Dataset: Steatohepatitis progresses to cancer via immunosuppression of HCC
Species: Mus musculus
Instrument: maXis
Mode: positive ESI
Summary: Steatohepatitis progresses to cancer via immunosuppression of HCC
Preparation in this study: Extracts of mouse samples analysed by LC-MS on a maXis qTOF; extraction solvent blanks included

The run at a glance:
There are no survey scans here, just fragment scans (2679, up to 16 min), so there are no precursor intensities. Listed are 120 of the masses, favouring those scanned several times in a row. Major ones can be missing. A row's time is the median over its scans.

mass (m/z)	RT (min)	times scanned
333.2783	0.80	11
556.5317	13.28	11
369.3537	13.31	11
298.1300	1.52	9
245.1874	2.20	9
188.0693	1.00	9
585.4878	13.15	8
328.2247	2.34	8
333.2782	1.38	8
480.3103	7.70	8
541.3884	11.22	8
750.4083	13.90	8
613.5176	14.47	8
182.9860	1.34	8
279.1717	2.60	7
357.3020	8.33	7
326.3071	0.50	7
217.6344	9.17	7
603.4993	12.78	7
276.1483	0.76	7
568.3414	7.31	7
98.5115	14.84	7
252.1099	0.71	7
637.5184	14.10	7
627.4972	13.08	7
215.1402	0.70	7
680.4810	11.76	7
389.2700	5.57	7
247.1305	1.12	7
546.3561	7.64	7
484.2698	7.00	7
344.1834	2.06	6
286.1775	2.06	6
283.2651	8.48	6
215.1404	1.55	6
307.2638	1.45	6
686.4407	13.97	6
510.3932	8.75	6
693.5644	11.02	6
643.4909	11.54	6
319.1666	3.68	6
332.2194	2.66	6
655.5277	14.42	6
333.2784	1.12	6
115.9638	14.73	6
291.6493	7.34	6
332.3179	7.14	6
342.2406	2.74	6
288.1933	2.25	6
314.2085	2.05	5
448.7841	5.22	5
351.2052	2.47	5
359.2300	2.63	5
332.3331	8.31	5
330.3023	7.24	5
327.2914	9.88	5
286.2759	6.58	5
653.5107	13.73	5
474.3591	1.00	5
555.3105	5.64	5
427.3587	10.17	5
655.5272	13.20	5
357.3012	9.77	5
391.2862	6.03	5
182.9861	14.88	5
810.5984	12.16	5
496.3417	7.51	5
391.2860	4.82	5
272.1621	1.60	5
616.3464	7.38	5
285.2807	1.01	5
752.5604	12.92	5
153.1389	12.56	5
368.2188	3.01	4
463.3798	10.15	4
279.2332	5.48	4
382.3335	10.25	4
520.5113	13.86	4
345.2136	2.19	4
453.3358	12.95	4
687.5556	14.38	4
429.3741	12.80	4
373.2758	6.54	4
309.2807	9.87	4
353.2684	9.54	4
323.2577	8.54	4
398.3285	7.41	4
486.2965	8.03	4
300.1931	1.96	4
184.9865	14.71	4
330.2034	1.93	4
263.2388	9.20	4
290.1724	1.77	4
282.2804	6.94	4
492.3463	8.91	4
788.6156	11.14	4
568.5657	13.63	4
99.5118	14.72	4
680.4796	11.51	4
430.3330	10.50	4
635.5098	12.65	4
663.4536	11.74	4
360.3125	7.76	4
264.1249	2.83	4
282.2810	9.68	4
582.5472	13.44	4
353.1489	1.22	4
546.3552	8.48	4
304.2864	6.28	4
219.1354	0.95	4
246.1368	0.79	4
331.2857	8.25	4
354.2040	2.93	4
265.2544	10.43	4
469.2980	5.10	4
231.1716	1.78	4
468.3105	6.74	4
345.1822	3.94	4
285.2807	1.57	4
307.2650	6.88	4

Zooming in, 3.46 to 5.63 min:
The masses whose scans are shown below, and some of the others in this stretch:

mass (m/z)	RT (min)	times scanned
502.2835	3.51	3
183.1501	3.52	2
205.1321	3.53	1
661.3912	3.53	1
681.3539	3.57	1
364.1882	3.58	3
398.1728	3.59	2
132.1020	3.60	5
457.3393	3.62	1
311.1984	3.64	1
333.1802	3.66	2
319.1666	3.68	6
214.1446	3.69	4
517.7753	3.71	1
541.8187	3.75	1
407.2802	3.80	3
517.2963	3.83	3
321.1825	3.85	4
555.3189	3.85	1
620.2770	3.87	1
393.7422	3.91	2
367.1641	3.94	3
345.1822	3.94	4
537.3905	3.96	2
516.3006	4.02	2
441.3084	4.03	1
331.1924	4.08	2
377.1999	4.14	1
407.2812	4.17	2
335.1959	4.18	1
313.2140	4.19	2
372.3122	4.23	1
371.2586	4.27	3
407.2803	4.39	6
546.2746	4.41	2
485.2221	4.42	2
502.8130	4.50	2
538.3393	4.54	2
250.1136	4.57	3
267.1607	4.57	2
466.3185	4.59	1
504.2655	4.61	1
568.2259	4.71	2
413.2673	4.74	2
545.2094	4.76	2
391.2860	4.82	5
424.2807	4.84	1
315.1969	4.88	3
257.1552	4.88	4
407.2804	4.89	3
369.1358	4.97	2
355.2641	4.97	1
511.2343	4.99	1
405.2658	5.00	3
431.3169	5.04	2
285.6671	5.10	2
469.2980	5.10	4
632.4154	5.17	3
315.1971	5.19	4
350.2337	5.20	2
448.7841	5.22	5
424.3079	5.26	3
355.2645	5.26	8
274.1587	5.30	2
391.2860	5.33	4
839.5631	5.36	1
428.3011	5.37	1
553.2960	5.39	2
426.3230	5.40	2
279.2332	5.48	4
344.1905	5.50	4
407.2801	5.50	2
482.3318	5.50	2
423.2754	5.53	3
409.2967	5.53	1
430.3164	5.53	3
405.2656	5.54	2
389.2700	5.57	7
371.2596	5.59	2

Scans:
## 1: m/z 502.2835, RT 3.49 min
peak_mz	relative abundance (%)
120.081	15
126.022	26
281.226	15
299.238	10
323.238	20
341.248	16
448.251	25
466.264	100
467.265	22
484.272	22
C25H44NO7S+; most likely C25H43NO7S as [M+H]+. No structure assigned. Likely class: Steroids and steroid derivatives.
Chance of each structure for C25H43NO7S [M+H]+: CC(CC(=O)NCCS(=O)(=O)O)C1CCC2C3C(O)C(O)C4CC(O)CCC4(C)C3CCC12C (in silico), p=0.14; CC(CC(=O)NCCS(=O)(=O)O)C1CCC2C3C(O)CC4CC(O)CCC4(C)C3CC(O)C12C, p=0.06; none of these, p=0.80
Peaks: 484.272 = C25H42NO6S+ (loss of H2O); 466.264 = C25H40NO5S+ (loss of 2 H2O); 448.251 = C25H38NO4S+ (loss of 3 H2O); 341.248 = C23H33O2+; 323.238 = C23H31O+; 299.238 = C21H31O+; 126.022 = C2H8NO3S+; 120.081 = C8H10N+

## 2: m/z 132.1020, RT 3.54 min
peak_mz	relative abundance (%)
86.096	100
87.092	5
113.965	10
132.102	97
C6H14NO2+; most likely C6H13NO2 as [M+H]+. No structure assigned. Likely class: Carboxylic acids and derivatives.
Chance of each structure for C6H13NO2 [M+H]+: Isoleucine, CCC(C)C(N)C(=O)O, p=0.27; Leucine, CC(C)CC(N)C(=O)O, p=0.05; none of these, p=0.68
Peaks: 132.102 = C6H14NO2+ (precursor); 86.096 = C5H12N+ (loss of CH2O2)

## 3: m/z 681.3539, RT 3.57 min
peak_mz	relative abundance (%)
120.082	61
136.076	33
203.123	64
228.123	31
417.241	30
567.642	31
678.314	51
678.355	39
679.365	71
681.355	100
Fragments with one fitting formula: 120.082 C8H10N+.

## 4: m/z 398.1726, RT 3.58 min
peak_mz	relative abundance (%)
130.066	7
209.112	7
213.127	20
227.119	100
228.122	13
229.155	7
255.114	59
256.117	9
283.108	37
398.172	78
C21H24N3O5+; most likely C21H23N3O5 as [M+H]+. No structure assigned. Likely class: Carboxylic acids and derivatives.
Peaks: 398.172 = C21H24N3O5+ (precursor); 283.108 = C16H15N2O3+; 255.114 = C15H15N2O2+; 227.119 = C14H15N2O+; 213.127 = C15H17O+; 209.112 = C7H17N2O5+; 130.066 = C9H8N+

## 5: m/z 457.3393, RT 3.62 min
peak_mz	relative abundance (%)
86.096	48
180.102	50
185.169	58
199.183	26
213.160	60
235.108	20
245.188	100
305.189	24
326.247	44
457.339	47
C23H45N4O5+; most likely C23H44N4O5 as [M+H]+. No structure assigned.
Peaks: 457.339 = C23H45N4O5+ (precursor); 245.188 = C12H25N2O3+; 235.108 = C12H15N2O3+; 213.160 = C11H21N2O2+; 180.102 = C10H14NO2+; 86.096 = C5H12N+

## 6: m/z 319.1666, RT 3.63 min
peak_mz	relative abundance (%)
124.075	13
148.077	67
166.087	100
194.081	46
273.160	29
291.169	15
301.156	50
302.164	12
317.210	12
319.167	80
C17H23N2O4+; most likely C17H22N2O4 as [M+H]+. No structure assigned.
Peaks: 319.167 = C17H23N2O4+ (precursor); 302.164 = C17H22N2O3+•; 301.156 = C17H21N2O3+ (loss of H2O); 291.169 = C16H23N2O3+ (loss of CO); 273.160 = C16H21N2O2+ (loss of CH2O2); 194.081 = C10H12NO3+; 166.087 = C9H12NO2+; 148.077 = C9H10NO+; 124.075 = C7H10NO+

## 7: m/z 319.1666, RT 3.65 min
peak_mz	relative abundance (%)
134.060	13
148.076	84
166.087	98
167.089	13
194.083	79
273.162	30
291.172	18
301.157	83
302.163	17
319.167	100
C17H23N2O4+; most likely C17H22N2O4 as [M+H]+. No structure assigned.
Peaks: 319.167 = C17H23N2O4+ (precursor); 301.157 = C17H21N2O3+ (loss of H2O); 291.172 = C16H23N2O3+ (loss of CO); 273.162 = C16H21N2O2+ (loss of CH2O2); 194.083 = C10H12NO3+; 166.087 = C9H12NO2+; 148.076 = C9H10NO+; 134.060 = C8H8NO+

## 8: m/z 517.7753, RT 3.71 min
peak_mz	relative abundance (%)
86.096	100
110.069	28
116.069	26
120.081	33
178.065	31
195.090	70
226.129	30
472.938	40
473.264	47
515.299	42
Fragments with one fitting formula: 120.081 C8H10N+, 86.096 C5H12N+.

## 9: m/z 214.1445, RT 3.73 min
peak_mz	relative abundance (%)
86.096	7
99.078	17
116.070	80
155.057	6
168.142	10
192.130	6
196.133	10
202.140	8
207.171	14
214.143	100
C11H20NO3+; most likely C11H19NO3 as [M+H]+. No structure assigned.
Chance of each structure for C11H19NO3 [M+H]+: 1-hexanoylpyrrolidine-2-carboxylic acid, CCCCCC(=O)N1CCCC1C(=O)O, p=0.29; none of these, p=0.71
Peaks: 214.143 = C11H20NO3+ (precursor); 196.133 = C11H18NO2+ (loss of H2O); 116.070 = C5H10NO2+ (loss of C6H10O); 86.096 = C5H12N+

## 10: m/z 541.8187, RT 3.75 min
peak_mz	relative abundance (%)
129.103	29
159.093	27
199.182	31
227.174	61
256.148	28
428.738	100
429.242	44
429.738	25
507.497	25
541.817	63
Unknown.

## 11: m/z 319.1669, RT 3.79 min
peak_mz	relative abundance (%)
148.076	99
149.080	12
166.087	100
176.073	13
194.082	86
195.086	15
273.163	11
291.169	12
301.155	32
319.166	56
C17H23N2O4+; most likely C17H22N2O4 as [M+H]+. No structure assigned.
Peaks: 319.166 = C17H23N2O4+ (precursor); 301.155 = C17H21N2O3+ (loss of H2O); 291.169 = C16H23N2O3+ (loss of CO); 194.082 = C10H12NO3+; 166.087 = C9H12NO2+; 148.076 = C9H10NO+

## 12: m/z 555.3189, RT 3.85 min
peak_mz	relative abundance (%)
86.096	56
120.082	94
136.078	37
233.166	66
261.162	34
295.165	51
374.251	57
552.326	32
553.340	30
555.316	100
Tentative composition C30H43N4O6+.
Peaks: 555.316 = C30H43N4O6+ (precursor); 374.251 = C26H32NO+; 295.165 = C15H23N2O4+; 261.162 = C15H21N2O2+; 233.166 = C14H21N2O+; 120.082 = C8H10N+; 86.096 = C5H12N+

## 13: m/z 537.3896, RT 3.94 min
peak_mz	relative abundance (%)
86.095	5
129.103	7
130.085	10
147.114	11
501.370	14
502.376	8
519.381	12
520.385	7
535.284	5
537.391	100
C30H53N2O6+; most likely C30H52N2O6 as [M+H]+. No structure assigned. Likely class: Steroids and steroid derivatives.
Peaks: 537.391 = C30H53N2O6+ (precursor); 520.385 = C30H52N2O5+•; 519.381 = C30H51N2O5+ (loss of H2O); 502.376 = C30H50N2O4+•; 501.370 = C30H49N2O4+ (loss of 2 H2O); 147.114 = C6H15N2O2+; 130.085 = C6H12NO2+; 129.103 = C6H13N2O+

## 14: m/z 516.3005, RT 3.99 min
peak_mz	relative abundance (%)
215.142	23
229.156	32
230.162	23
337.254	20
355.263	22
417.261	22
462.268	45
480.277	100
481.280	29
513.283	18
Ion formula C26H46NO7S+; adduct and structure open. Likely class: Steroids and steroid derivatives.
Chance of each structure for C26H45NO7S [M+H]+: taurohyocholic acid, CC(CCC(=O)NCCS(=O)(=O)O)C1CCC2C3C(O)C(O)C4CC(O)CCC4(C)C3CCC12C, p=0.07; CC(CCC(=O)NCCS(=O)(=O)O)C1CCC2C3(O)CCC4CC(O)CCC4(C)C3CC(O)C12C, p=0.07; none of these, p=0.86
Peaks: 480.277 = C26H42NO5S+ (loss of 2 H2O); 462.268 = C26H40NO4S+ (loss of 3 H2O); 417.261 = C25H37O5+; 355.263 = C24H35O2+; 215.142 = C15H19O+

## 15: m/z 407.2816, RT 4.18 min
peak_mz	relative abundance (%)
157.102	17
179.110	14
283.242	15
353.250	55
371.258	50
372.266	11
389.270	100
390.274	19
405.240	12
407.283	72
Ion formula C24H39O5+; adduct and structure open.
Peaks: 407.283 = C24H39O5+ (precursor); 389.270 = C24H37O4+ (loss of H2O); 372.266 = C24H36O3+•; 371.258 = C24H35O3+ (loss of 2 H2O); 353.250 = C24H33O2+ (loss of 3 H2O); 283.242 = C21H31+; 157.102 = C12H13+

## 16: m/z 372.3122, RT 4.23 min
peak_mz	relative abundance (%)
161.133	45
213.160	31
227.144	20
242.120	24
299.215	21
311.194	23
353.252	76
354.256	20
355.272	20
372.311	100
Fragments with one fitting formula: 161.133 C12H17+.

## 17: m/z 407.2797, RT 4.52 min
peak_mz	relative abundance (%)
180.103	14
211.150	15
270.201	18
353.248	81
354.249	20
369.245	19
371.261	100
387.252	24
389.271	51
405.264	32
Ion formula C24H39O5+; adduct and structure open. Likely class: Steroids and steroid derivatives.
Peaks: 389.271 = C24H37O4+ (loss of H2O); 371.261 = C24H35O3+ (loss of 2 H2O); 353.248 = C24H33O2+ (loss of 3 H2O); 211.150 = C16H19+

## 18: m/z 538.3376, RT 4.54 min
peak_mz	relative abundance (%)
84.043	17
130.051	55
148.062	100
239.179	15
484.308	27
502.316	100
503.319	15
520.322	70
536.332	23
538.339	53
Ion formula C29H48NO8+; adduct and structure open. Likely class: Steroids and steroid derivatives.
Peaks: 538.339 = C29H48NO8+ (precursor); 502.316 = C29H44NO6+ (loss of 2 H2O); 484.308 = C29H42NO5+ (loss of 3 H2O); 239.179 = C18H23+; 148.062 = C5H10NO4+; 130.051 = C5H8NO3+

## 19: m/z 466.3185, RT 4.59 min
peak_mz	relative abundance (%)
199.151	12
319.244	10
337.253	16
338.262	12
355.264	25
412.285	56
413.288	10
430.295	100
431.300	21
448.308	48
Tentative: glycohyocholic acid (C26H43NO6, [M+H]+), CC(CCC(=O)NCC(=O)O)C1CCC2C3C(O)C(O)C4CC(O)CCC4(C)C3CCC12C, or a close isomer. The isomer glycocholic acid (CC(CCC(=O)NCC(=O)O)C1CCC2C3C(O)CC4CC(O)CCC4(C)C3CC(O)C12C) fits about as well. (Steroids and steroid derivatives).
Peaks: 448.308 = C26H42NO5+ (loss of H2O); 430.295 = C26H40NO4+ (loss of 2 H2O); 412.285 = C26H38NO3+ (loss of 3 H2O); 355.264 = C24H35O2+; 338.262 = C24H34O+•; 337.253 = C24H33O+; 319.244 = C24H31+

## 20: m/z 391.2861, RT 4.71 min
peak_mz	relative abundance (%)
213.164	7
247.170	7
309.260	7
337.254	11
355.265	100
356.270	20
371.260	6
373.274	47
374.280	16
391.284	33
Ion formula C24H39O4+; adduct and structure open. Likely class: Steroids and steroid derivatives.
Peaks: 391.284 = C24H39O4+ (precursor); 373.274 = C24H37O3+ (loss of H2O); 355.265 = C24H35O2+ (loss of 2 H2O); 337.254 = C24H33O+ (loss of 3 H2O); 309.260 = C23H33+; 247.170 = C16H23O2+; 213.164 = C16H21+

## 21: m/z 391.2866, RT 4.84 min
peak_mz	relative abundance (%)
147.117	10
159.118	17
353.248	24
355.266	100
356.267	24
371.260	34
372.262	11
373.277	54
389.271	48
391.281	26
Ion formula C24H39O4+; adduct and structure open. Likely class: Steroids and steroid derivatives.
Peaks: 391.281 = C24H39O4+ (precursor); 373.277 = C24H37O3+ (loss of H2O); 355.266 = C24H35O2+ (loss of 2 H2O); 159.118 = C12H15+; 147.117 = C11H15+

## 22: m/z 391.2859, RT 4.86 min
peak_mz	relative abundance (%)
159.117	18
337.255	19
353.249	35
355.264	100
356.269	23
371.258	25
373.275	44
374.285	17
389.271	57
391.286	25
Ion formula C24H39O4+; adduct and structure open. Likely class: Steroids and steroid derivatives.
Peaks: 391.286 = C24H39O4+ (precursor); 374.285 = C24H38O3+•; 373.275 = C24H37O3+ (loss of H2O); 355.264 = C24H35O2+ (loss of 2 H2O); 337.255 = C24H33O+ (loss of 3 H2O); 159.117 = C12H15+

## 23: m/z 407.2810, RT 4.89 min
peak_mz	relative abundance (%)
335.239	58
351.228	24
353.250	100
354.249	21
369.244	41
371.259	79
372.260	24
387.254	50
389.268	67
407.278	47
Ion formula C24H39O5+; adduct and structure open. Likely class: Steroids and steroid derivatives.
Peaks: 407.278 = C24H39O5+ (precursor); 389.268 = C24H37O4+ (loss of H2O); 371.259 = C24H35O3+ (loss of 2 H2O); 353.250 = C24H33O2+ (loss of 3 H2O); 335.239 = C24H31O+

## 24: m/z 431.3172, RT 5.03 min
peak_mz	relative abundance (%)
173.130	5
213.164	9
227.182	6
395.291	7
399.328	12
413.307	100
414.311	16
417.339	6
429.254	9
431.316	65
Ion formula C27H43O4+; adduct and structure open.
Peaks: 431.316 = C27H43O4+ (precursor); 413.307 = C27H41O3+ (loss of H2O); 227.182 = C17H23+; 213.164 = C16H21+

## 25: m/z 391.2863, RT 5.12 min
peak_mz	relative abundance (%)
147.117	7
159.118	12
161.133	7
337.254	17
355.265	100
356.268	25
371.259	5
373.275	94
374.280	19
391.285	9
Ion formula C24H39O4+; adduct and structure open. Likely class: Steroids and steroid derivatives.
Peaks: 391.285 = C24H39O4+ (precursor); 373.275 = C24H37O3+ (loss of H2O); 355.265 = C24H35O2+ (loss of 2 H2O); 337.254 = C24H33O+ (loss of 3 H2O); 161.133 = C12H17+; 159.118 = C12H15+; 147.117 = C11H15+

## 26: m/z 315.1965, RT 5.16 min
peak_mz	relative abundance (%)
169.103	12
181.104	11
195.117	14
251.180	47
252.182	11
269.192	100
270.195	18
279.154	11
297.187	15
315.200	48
Ion formula C20H27O3+; adduct and structure open.
Peaks: 297.187 = C20H25O2+ (loss of H2O); 269.192 = C19H25O+ (loss of CH2O2); 251.180 = C19H23+ (loss of CH2O2 + H2O); 195.117 = C15H15+; 169.103 = C13H13+

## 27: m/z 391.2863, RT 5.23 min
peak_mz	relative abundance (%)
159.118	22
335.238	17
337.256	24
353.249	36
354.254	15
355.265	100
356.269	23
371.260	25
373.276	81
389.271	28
Ion formula C24H39O4+; adduct and structure open. Likely class: Steroids and steroid derivatives.
Peaks: 373.276 = C24H37O3+ (loss of H2O); 355.265 = C24H35O2+ (loss of 2 H2O); 337.256 = C24H33O+ (loss of 3 H2O); 159.118 = C12H15+

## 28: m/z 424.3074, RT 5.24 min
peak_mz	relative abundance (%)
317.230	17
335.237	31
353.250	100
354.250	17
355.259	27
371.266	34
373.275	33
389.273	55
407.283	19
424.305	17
Ion formula C24H42NO5+; adduct and structure open. Likely class: Steroids and steroid derivatives.
Peaks: 407.283 = C24H39O5+ (loss of NH3); 353.250 = C24H33O2+; 335.237 = C24H31O+

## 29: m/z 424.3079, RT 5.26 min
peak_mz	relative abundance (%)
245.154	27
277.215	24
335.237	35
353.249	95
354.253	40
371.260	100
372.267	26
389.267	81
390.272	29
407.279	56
Ion formula C24H42NO5+; adduct and structure open. Likely class: Steroids and steroid derivatives.
Peaks: 407.279 = C24H39O5+ (loss of NH3); 389.267 = C24H37O4+ (loss of H2O + NH3); 372.267 = C24H36O3+•; 371.260 = C24H35O3+ (loss of 2 H2O + NH3); 353.249 = C24H33O2+; 335.237 = C24H31O+

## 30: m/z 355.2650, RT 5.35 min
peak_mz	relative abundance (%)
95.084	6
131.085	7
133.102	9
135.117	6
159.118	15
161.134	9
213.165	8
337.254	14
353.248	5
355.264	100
Ion formula C24H35O2+; adduct and structure open. Possibly formed in the source.
Peaks: 355.264 = C24H35O2+ (precursor); 337.254 = C24H33O+ (loss of H2O); 213.165 = C16H21+; 159.118 = C12H15+; 135.117 = C10H15+; 133.102 = C10H13+; 131.085 = C10H11+

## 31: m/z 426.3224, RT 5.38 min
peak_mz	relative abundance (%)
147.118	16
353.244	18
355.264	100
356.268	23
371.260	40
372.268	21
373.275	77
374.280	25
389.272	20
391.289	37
Likely cholic acid, CC(CCC(=O)O)C1CCC2C3C(O)CC4CC(O)CCC4(C)C3CC(O)C12C or a close isomer (C24H40O5, [M+NH4]+). Likely class: Steroids and steroid derivatives.
Chance of each structure for C24H40O5 [M+NH4]+: cholic acid, CC(CCC(=O)O)C1CCC2C3C(O)CC4CC(O)CCC4(C)C3CC(O)C12C, p=0.14; Muricholic acid, CC(CCC(=O)O)C1CCC2C3C(O)C(O)C4CC(O)CCC4(C)C3CCC12C, p=0.06; 1,3,12-Trihydroxycholan-24-oic acid, CC(CCC(=O)O)C1CCC2C3CCC4CC(O)CC(O)C4(C)C3CC(O)C12C, p=0.04; none of these, p=0.76
Peaks: 373.275 = C24H37O3+ (loss of 2 H2O + NH3); 372.268 = C24H36O3+•; 355.264 = C24H35O2+; 147.118 = C11H15+

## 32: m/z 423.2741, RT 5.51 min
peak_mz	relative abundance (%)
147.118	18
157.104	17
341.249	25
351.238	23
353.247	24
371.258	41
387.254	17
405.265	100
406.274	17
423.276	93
Tentative composition C24H39O6+.
Peaks: 423.276 = C24H39O6+ (precursor); 406.274 = C24H38O5+•; 405.265 = C24H37O5+ (loss of H2O); 387.254 = C24H35O4+ (loss of 2 H2O); 341.249 = C23H33O2+; 147.118 = C11H15+

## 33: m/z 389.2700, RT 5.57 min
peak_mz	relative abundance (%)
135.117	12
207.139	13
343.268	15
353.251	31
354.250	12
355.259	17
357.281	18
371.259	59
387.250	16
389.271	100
Ion formula C24H37O4+; adduct and structure open. Likely class: Steroids and steroid derivatives.
Peaks: 389.271 = C24H37O4+ (precursor); 371.259 = C24H35O3+ (loss of H2O); 353.251 = C24H33O2+ (loss of 2 H2O); 207.139 = C13H19O2+; 135.117 = C10H15+

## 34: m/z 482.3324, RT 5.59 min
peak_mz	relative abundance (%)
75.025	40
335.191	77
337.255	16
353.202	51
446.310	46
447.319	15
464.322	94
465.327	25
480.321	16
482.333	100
C27H48NO4S+; most likely C27H47NO4S as [M+H]+. No structure assigned. Likely class: Steroids and steroid derivatives.
Chance of each structure for C27H47NO4S [M+H]+: CSCCNC(=O)CCC(C)C1CCC2C3C(O)C(O)C4CC(O)CCC4(C)C3CCC12C, p=0.26; CSCCNC(=O)CCC(C)C1CCC2C3C(O)CC4CC(O)CCC4(C)C3CC(O)C12C, p=0.11; CSCCNC1CCC2(C)C(C1)CC(O)C1C2CC(O)C2(C)C(C(C)CCC(=O)O)CCC12, p=0.07; none of these, p=0.56
Peaks: 482.333 = C27H48NO4S+ (precursor); 464.322 = C27H46NO3S+ (loss of H2O); 447.319 = C27H45NO2S+•; 446.310 = C27H44NO2S+ (loss of 2 H2O); 353.202 = C19H31NO3S+•; 335.191 = C19H29NO2S+•

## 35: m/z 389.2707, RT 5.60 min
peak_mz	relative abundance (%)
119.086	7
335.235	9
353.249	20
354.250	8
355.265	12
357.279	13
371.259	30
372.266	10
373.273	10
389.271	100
Ion formula C24H37O4+; adduct and structure open. Likely class: Steroids and steroid derivatives.
Chance of each structure for C24H36O4 [M+H]+: 3,6-Diketocholanic acid, CC(CCC(=O)O)C1CCC2C3CC(=O)C4CC(=O)CCC4(C)C3CCC12C, p=0.23; 3,11-Dioxo-5beta-cholan-24-oic Acid, CC(CCC(=O)O)C1CCC2C3CCC4CC(=O)CCC4(C)C3C(=O)CC12C, p=0.04; 3,12-Diketocholanic acid, CC(CCC(=O)O)C1CCC2C3CCC4CC(=O)CCC4(C)C3CC(=O)C12C, p=0.03; none of these, p=0.70
Peaks: 389.271 = C24H37O4+ (precursor); 372.266 = C24H36O3+•; 371.259 = C24H35O3+ (loss of H2O); 353.249 = C24H33O2+ (loss of 2 H2O); 119.086 = C9H11+

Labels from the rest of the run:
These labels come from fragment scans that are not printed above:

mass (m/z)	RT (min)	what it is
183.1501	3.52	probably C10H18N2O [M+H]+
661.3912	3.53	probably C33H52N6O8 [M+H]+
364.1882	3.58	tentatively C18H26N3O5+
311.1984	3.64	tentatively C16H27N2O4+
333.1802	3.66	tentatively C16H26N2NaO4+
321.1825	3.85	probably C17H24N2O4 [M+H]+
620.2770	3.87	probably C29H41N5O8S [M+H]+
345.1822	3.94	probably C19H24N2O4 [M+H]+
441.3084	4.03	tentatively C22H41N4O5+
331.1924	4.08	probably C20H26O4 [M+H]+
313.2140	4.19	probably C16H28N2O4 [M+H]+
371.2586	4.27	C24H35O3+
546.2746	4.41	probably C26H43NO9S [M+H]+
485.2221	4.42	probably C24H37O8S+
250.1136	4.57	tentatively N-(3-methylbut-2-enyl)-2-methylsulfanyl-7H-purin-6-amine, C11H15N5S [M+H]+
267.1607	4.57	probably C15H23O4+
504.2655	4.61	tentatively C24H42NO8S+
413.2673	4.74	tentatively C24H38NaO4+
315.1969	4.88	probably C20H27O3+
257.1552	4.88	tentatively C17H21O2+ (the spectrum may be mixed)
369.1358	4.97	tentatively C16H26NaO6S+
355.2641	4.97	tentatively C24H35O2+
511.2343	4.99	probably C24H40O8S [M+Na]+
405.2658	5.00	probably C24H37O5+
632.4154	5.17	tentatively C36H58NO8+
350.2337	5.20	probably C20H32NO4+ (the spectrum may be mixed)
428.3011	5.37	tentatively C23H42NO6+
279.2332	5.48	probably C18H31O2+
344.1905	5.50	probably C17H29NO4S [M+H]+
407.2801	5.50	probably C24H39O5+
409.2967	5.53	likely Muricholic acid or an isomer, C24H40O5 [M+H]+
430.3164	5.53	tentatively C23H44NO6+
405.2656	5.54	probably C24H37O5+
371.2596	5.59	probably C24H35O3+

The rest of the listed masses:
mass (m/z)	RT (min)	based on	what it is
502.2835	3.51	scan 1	probably C25H43NO7S [M+H]+
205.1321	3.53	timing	probably [M+Na]+ of the molecule that gives 183.1501 (C10H18N2O)
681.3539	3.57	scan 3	unknown
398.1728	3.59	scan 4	probably C21H23N3O5 [M+H]+
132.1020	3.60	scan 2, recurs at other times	probably C6H13NO2 [M+H]+ (perhaps background, or a peak's tail)
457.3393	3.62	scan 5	probably C23H44N4O5 [M+H]+
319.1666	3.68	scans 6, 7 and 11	probably C17H22N2O4 [M+H]+
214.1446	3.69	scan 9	probably C11H19NO3 [M+H]+
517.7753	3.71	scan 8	unknown
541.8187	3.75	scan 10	unknown
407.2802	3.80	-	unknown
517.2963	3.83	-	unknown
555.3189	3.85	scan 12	tentatively C30H43N4O6+
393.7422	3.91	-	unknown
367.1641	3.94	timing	probably [M+Na]+ of the molecule that gives 345.1822 (C19H24N2O4)
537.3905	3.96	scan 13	probably C30H52N2O6 [M+H]+
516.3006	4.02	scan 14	C26H46NO7S+
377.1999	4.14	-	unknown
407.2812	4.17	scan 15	C24H39O5+
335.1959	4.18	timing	probably [M+Na]+ of the molecule that gives 313.2140 (C16H28N2O4)
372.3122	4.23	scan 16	unknown
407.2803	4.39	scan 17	C24H39O5+
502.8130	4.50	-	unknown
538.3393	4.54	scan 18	C29H48NO8+
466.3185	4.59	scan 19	tentatively glycohyocholic acid or an isomer, C26H43NO6 [M+H]+
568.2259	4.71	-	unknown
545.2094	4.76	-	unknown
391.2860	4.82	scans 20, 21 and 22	C24H39O4+
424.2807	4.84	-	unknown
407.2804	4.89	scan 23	C24H39O5+
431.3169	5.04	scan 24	C27H43O4+
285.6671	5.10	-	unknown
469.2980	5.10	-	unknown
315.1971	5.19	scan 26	C20H27O3+
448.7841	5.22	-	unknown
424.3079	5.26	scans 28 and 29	C24H42NO5+
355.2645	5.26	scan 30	C24H35O2+
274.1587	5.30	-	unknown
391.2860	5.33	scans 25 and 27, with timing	probably [M+H-H2O]+ of the molecule that gives 426.3230 (likely cholic acid or an isomer)
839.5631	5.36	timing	probably [2M+Na]+ of the molecule that gives 426.3230 (likely cholic acid or an isomer)
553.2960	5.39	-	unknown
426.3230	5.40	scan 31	likely cholic acid or an isomer, C24H40O5 [M+NH4]+
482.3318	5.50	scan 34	probably C27H47NO4S [M+H]+
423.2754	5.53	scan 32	tentatively C24H39O6+
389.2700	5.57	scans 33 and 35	C24H37O4+

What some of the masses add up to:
- At 3.52 min, 2 masses probably come from one molecule, C10H18N2O: 183.1501 [M+H]+ and 205.1321 [M+Na]+.
- At 3.94 min, 2 masses probably come from one molecule, C19H24N2O4: 345.1822 [M+H]+ and 367.1641 [M+Na]+.
- At 4.19 min, 2 masses probably come from one molecule, C16H28N2O4: 313.2140 [M+H]+ and 335.1959 [M+Na]+.
- At 5.40 min, 3 masses probably come from one molecule, likely cholic acid or an isomer (C24H40O5): 426.3230 [M+NH4]+, 391.2860 [M+H-H2O]+ and 839.5631 [2M+Na]+.